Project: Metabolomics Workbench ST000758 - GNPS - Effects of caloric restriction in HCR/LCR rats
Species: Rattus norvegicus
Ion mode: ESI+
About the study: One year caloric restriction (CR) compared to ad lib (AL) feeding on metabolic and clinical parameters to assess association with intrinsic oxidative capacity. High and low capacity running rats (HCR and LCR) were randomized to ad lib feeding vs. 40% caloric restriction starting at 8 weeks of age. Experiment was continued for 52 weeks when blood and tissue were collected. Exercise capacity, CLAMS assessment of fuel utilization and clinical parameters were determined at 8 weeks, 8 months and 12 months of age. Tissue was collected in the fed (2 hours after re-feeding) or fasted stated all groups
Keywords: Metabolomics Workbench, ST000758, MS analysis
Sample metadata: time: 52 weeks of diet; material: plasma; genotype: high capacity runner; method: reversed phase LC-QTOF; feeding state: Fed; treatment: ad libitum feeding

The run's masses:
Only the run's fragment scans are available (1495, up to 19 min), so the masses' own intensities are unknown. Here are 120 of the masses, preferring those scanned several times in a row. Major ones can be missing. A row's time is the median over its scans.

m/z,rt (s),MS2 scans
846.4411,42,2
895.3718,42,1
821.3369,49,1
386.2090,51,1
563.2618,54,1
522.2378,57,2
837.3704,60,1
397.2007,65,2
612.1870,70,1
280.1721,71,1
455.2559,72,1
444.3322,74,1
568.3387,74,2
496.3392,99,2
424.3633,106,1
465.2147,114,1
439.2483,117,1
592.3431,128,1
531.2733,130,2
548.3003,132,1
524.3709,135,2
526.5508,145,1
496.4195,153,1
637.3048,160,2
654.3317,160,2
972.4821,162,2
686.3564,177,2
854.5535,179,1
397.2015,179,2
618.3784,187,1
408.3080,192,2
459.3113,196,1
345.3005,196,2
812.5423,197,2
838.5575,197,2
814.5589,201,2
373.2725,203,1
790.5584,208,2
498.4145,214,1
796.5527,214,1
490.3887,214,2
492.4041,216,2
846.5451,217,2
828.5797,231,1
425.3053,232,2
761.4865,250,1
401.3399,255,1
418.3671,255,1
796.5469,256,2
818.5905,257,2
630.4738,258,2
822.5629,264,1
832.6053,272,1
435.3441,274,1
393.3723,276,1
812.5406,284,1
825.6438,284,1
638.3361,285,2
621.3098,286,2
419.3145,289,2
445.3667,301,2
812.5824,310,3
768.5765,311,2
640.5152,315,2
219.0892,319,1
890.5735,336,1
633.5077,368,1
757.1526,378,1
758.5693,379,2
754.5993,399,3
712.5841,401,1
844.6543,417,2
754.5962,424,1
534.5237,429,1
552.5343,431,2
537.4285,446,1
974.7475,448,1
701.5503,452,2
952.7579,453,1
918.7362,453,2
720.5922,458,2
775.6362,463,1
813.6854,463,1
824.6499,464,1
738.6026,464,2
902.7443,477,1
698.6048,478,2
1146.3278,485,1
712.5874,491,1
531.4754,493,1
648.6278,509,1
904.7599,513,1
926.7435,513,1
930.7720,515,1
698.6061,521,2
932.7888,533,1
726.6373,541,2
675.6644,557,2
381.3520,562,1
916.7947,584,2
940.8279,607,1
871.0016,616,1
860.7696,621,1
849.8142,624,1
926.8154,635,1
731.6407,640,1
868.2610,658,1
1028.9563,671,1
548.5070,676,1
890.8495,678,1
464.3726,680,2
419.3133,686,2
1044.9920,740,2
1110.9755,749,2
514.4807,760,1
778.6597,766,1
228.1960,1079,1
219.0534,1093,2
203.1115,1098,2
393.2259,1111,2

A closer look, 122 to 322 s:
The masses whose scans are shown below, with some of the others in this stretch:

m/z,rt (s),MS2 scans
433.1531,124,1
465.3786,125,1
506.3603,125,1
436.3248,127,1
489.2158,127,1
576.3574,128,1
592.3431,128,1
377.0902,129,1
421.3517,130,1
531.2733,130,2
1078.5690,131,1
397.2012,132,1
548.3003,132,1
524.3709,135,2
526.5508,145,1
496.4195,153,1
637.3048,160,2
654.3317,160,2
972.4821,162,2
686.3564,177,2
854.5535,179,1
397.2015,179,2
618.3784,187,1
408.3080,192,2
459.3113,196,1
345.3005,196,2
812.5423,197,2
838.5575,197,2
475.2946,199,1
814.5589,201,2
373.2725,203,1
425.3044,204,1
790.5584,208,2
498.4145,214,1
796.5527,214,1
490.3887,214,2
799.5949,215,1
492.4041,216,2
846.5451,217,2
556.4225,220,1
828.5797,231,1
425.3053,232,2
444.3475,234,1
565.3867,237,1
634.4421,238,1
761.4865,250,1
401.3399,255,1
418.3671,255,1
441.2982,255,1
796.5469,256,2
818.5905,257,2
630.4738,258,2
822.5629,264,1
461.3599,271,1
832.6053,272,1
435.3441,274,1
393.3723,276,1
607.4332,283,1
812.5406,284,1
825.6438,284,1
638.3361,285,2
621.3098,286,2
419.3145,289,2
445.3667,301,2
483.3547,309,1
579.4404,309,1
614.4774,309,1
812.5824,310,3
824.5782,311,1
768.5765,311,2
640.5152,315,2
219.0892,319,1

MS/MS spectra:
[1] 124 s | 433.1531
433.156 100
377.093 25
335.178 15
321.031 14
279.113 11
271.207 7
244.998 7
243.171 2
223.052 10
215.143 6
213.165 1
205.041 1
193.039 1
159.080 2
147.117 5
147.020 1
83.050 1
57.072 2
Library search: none. Candidate ion formulas, none certain: C24H27NaO4P+, score 0.11. Mass differences fit C4H8 to 377.093, H3PO4 to 335.178. By mass alone: 147.117 C11H15+.

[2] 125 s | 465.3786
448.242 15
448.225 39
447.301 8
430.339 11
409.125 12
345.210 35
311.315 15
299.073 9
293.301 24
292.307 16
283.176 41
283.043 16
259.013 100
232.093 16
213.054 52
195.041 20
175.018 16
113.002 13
Ion formula probably C25H53O7+. This ion alone may not settle the call.

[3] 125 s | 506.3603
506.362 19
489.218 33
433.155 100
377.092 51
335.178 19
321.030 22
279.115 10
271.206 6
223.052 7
Ion formula probably C26H53NO6P+. Some main peaks are unassigned, so the spectrum may be mixed.

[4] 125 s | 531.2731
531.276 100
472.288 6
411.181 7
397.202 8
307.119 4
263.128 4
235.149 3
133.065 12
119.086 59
Ion formula probably C33H39O6+. This ion alone may not settle the call.
Fragment ions:
- m/z 531.276 C33H39O6+ (precursor)
- m/z 411.181 C24H27O6+
- m/z 397.202 C24H29O5+
- m/z 307.119 C16H19O6+
- m/z 263.128 C15H19O4+
- m/z 235.149 C18H19+
- m/z 133.065 C9H9O+
- m/z 119.086 C9H11+

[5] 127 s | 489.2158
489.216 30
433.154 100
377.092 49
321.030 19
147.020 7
Ion formula probably C23H39O7P2+. This ion alone may not settle the call.
Fragment ions:
- m/z 489.216 C23H39O7P2+ (precursor)
- m/z 433.154 C19H31O7P2+ (C4H8 lost)
- m/z 377.092 C15H23O7P2+
- m/z 321.030 C11H15O7P2+
- m/z 147.020 C5H8O3P+

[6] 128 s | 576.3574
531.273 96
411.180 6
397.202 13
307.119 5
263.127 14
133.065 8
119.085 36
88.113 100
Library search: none. Formula: undetermined. By mass alone: 119.085 C9H11+, 88.113 C5H14N+.

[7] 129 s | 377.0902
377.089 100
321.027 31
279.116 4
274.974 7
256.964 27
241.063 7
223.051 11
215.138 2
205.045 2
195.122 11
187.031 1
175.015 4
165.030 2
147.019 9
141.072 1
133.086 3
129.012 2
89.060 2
Probably not a sample metabolite as such: iron adduct ion, FeC17H23NO5+.

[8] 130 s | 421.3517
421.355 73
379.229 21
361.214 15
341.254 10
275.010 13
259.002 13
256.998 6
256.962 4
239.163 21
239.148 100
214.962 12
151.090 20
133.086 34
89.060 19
Ion formula probably C23H49O6+. This scan alone may not settle the call.

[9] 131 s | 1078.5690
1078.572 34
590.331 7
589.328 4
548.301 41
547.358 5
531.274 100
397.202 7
Ion formula probably C66H80NO12+. This ion alone may not settle the call. Some main peaks are unassigned, so the spectrum may be mixed.

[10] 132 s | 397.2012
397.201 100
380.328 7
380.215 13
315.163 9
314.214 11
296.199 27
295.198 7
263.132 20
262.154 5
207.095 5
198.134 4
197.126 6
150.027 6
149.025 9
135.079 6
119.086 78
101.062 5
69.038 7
Ion formula probably C24H29O5+. This scan alone may not settle the call.

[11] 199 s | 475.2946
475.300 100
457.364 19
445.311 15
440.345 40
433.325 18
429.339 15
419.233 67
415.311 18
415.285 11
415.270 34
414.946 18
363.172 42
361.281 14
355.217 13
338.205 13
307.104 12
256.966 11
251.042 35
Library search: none. Formula: undetermined. Mass differences fit C4H8 to 419.233.

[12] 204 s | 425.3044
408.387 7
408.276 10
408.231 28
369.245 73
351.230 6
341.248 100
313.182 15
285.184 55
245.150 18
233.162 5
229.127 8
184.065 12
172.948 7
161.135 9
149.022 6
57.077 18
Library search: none. Candidate ion formulas, none certain: C28H41O3+, score 0.44. Mass differences fit C4H8 to 369.245.

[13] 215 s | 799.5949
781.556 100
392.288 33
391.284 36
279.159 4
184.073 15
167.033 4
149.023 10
Ion formula probably C44H84N2O8P+. This ion alone may not settle the call.

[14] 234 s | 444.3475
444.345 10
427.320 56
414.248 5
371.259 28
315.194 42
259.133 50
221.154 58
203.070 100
The ion is C28H46NO3+.
Fragment ions:
- m/z 444.345 C28H46NO3+ (precursor)
- m/z 427.320 C28H43O3+ (NH3 lost)
- m/z 371.259 C24H35O3+ (C4H11N lost)
- m/z 315.194 C20H27O3+
- m/z 259.133 C16H19O3+
- m/z 221.154 C14H21O2+
- m/z 203.070 C12H11O3+

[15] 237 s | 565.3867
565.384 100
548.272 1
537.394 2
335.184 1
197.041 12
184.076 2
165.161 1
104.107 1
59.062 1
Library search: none. Formula: undetermined. Mass differences fit CO to 537.394. By mass alone: 104.107 C5H14NO+.

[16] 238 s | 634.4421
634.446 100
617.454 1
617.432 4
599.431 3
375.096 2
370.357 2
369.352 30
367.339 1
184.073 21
Lipid: PC 25:1 (C33H64NO8P, [M+H]+).
Fragment ions:
- m/z 634.446 C33H65NO8P+ (precursor)
- m/z 599.431 C33H62NO6P+•
- m/z 184.073 C5H15NO4P+

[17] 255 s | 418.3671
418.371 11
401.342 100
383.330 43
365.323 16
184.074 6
The ion is C27H48NO2+. This ion alone may not settle the call.
Fragment ions:
- m/z 418.371 C27H48NO2+ (precursor)
- m/z 401.342 C27H45O2+ (NH3 lost)
- m/z 383.330 C27H43O+ (H2O + NH3 lost)

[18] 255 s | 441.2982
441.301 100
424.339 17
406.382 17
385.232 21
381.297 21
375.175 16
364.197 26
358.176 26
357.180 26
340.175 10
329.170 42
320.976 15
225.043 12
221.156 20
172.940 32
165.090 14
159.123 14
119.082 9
Ion formula probably C26H42NaO4+. This ion alone may not settle the call.

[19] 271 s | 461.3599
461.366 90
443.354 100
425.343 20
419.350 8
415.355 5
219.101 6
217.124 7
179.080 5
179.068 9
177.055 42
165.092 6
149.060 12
The ion is C29H49O4+. Class: Prenol lipids.
Fragment ions:
- m/z 461.366 C29H49O4+ (precursor)
- m/z 443.354 C29H47O3+ (H2O lost)
- m/z 425.343 C29H45O2+ (2 H2O lost)
- m/z 219.101 C13H15O3+
- m/z 177.055 C10H9O3+
- m/z 165.092 C10H13O2+
- m/z 149.060 C9H9O2+
Ranked candidates for C29H48O4 [M+H]+:
- Cc1c(C)c2c(c(C(=O)O)c1O)CCC(C)(CCCC(C)CCCC(C)CCCC(C)C)O2 0.27
- Cc1c(O)c(C)c(C(=O)O)c2c1CCC(C)(CCCC(C)CCCC(C)CCCC(C)C)O2 0.23
- Cc1c(O)c(C(=O)O)c(C)c2c1CCC(C)(CCCC(C)CCCC(C)CCCC(C)C)O2 (in silico) 0.05
- CCCCCCCCCCCCCCCCC1(C)CCc2c(c(C)c(C)c(O)c2C(=O)O)O1 0.04
- something else 0.41

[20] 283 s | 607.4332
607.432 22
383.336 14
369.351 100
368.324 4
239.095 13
Ion formula probably C39H59O5+.
Fragment ions:
- m/z 607.432 C39H59O5+ (precursor)
- m/z 369.351 C27H45+
Ranked candidates for C39H58O5 [M+H]+:
- CCOCCOC(=O)c1ccccc1C(=O)OC1CCC2(C)C(=CCC3C2CCC2(C)C(C(C)CCCC(C)C)CCC32)C1 0.13
- COc1cc(C=CC(=O)OC2CCC3(C)C(=CCC4C3CCC3(C)C(C(C)CCCC(C)C)CCC43)C2)cc(OC)c1OC 0.05
- CC(C)CCCC(C)C1CCC2C3CC=C4CC(OC(=O)CCCCOc5ccc(C=O)c(O)c5)CCC4(C)C3CCC12C 0.05
- something else 0.77

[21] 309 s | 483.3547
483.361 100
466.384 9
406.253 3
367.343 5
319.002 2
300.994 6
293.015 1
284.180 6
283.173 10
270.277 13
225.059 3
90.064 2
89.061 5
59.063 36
Ion formula probably C30H47N2O3+. This ion alone may not settle the call.

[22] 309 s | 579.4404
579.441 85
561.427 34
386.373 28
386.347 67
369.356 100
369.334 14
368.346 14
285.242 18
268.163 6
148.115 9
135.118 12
Ion formula probably C38H59O4+. This scan alone may not settle the call.

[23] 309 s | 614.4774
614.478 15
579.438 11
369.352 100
Likely formula C38H60O5 ([M+NH4]+, ion C38H64NO5+). Class: Steroids and steroid derivatives.
Fragment ions:
- m/z 614.478 C38H64NO5+ (precursor)
- m/z 369.352 C27H45+

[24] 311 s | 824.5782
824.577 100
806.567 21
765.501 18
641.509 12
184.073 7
A weak lead: PC 38:5;O, C46H82NO9P, [M+H]+.
Fragment ions:
- m/z 824.577 C46H83NO9P+ (precursor)
- m/z 806.567 C46H81NO8P+ (H2O lost)
- m/z 641.509 C41H70O3P+
- m/z 184.073 C5H15NO4P+

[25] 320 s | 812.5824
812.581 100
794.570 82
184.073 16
Likely formula C45H82NO9P ([M+H]+, ion C45H83NO9P+). Class: Glycerophospholipids. This scan alone may not settle the call.
Fragment ions:
- m/z 812.581 C45H83NO9P+ (precursor)
- m/z 794.570 C45H81NO8P+ (H2O lost)
- m/z 184.073 C5H15NO4P+

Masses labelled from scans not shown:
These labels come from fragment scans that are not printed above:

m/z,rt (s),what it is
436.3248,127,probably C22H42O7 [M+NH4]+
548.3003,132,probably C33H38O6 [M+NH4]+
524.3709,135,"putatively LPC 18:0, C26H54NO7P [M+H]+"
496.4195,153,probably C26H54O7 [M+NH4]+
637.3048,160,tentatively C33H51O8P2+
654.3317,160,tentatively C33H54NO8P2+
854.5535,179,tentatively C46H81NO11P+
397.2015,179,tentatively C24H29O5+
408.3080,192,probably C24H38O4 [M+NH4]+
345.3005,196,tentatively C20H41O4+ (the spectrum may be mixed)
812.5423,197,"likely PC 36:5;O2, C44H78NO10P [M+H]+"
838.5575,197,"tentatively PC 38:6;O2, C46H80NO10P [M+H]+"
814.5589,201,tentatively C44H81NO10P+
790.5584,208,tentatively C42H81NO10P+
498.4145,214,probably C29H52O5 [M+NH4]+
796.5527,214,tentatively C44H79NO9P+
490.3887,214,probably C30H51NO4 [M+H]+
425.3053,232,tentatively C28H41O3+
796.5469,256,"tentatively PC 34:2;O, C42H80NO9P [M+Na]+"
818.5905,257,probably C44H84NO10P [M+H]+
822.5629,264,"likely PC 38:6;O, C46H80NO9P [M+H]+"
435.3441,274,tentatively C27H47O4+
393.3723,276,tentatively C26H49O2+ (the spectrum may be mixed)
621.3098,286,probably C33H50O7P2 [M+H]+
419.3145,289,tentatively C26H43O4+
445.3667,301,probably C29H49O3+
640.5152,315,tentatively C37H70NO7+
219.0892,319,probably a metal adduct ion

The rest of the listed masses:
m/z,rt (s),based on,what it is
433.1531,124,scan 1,no label
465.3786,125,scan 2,tentatively C25H53O7+
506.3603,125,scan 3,tentatively C26H53NO6P+ (the spectrum may be mixed)
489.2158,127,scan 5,tentatively C23H39O7P2+
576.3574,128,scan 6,no label
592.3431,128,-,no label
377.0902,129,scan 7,probably an iron adduct ion
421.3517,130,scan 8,tentatively C23H49O6+
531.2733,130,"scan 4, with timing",probably [M+H]+ of the molecule that gives 548.3003 (C33H38O6)
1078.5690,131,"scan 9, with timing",probably [2M+NH4]+ of the molecule that gives 548.3003 (C33H38O6)
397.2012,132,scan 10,tentatively C24H29O5+
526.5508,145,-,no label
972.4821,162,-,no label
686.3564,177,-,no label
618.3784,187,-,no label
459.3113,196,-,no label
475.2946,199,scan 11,no label
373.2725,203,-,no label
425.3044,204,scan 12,no label
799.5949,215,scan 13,tentatively C44H84N2O8P+
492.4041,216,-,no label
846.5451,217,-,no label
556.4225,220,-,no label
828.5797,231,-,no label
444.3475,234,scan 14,C28H46NO3+
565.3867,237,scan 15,no label
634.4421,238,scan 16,"PC 25:1, C33H64NO8P [M+H]+"
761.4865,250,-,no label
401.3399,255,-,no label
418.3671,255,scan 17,probably C27H48NO2+
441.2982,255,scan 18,tentatively C26H42NaO4+
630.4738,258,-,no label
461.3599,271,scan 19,C29H49O4+
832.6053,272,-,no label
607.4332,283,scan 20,tentatively C39H59O5+
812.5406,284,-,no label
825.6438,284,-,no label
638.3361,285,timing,probably [M+NH4]+ of the molecule that gives 621.3098 (C33H50O7P2)
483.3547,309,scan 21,tentatively C30H47N2O3+
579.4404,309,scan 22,tentatively C38H59O4+
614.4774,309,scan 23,probably C38H60O5 [M+NH4]+
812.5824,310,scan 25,probably C45H82NO9P [M+H]+
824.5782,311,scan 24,"tentatively PC 38:5;O, C46H82NO9P [M+H]+"
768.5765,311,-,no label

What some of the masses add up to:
- At 132 s, 3 masses probably come from one molecule, C33H38O6: 548.3003 [M+NH4]+, 531.2733 [M+H]+ and 1078.5690 [2M+NH4]+.
- At 286 s, 2 masses probably come from one molecule, C33H50O7P2: 621.3098 [M+H]+ and 638.3361 [M+NH4]+.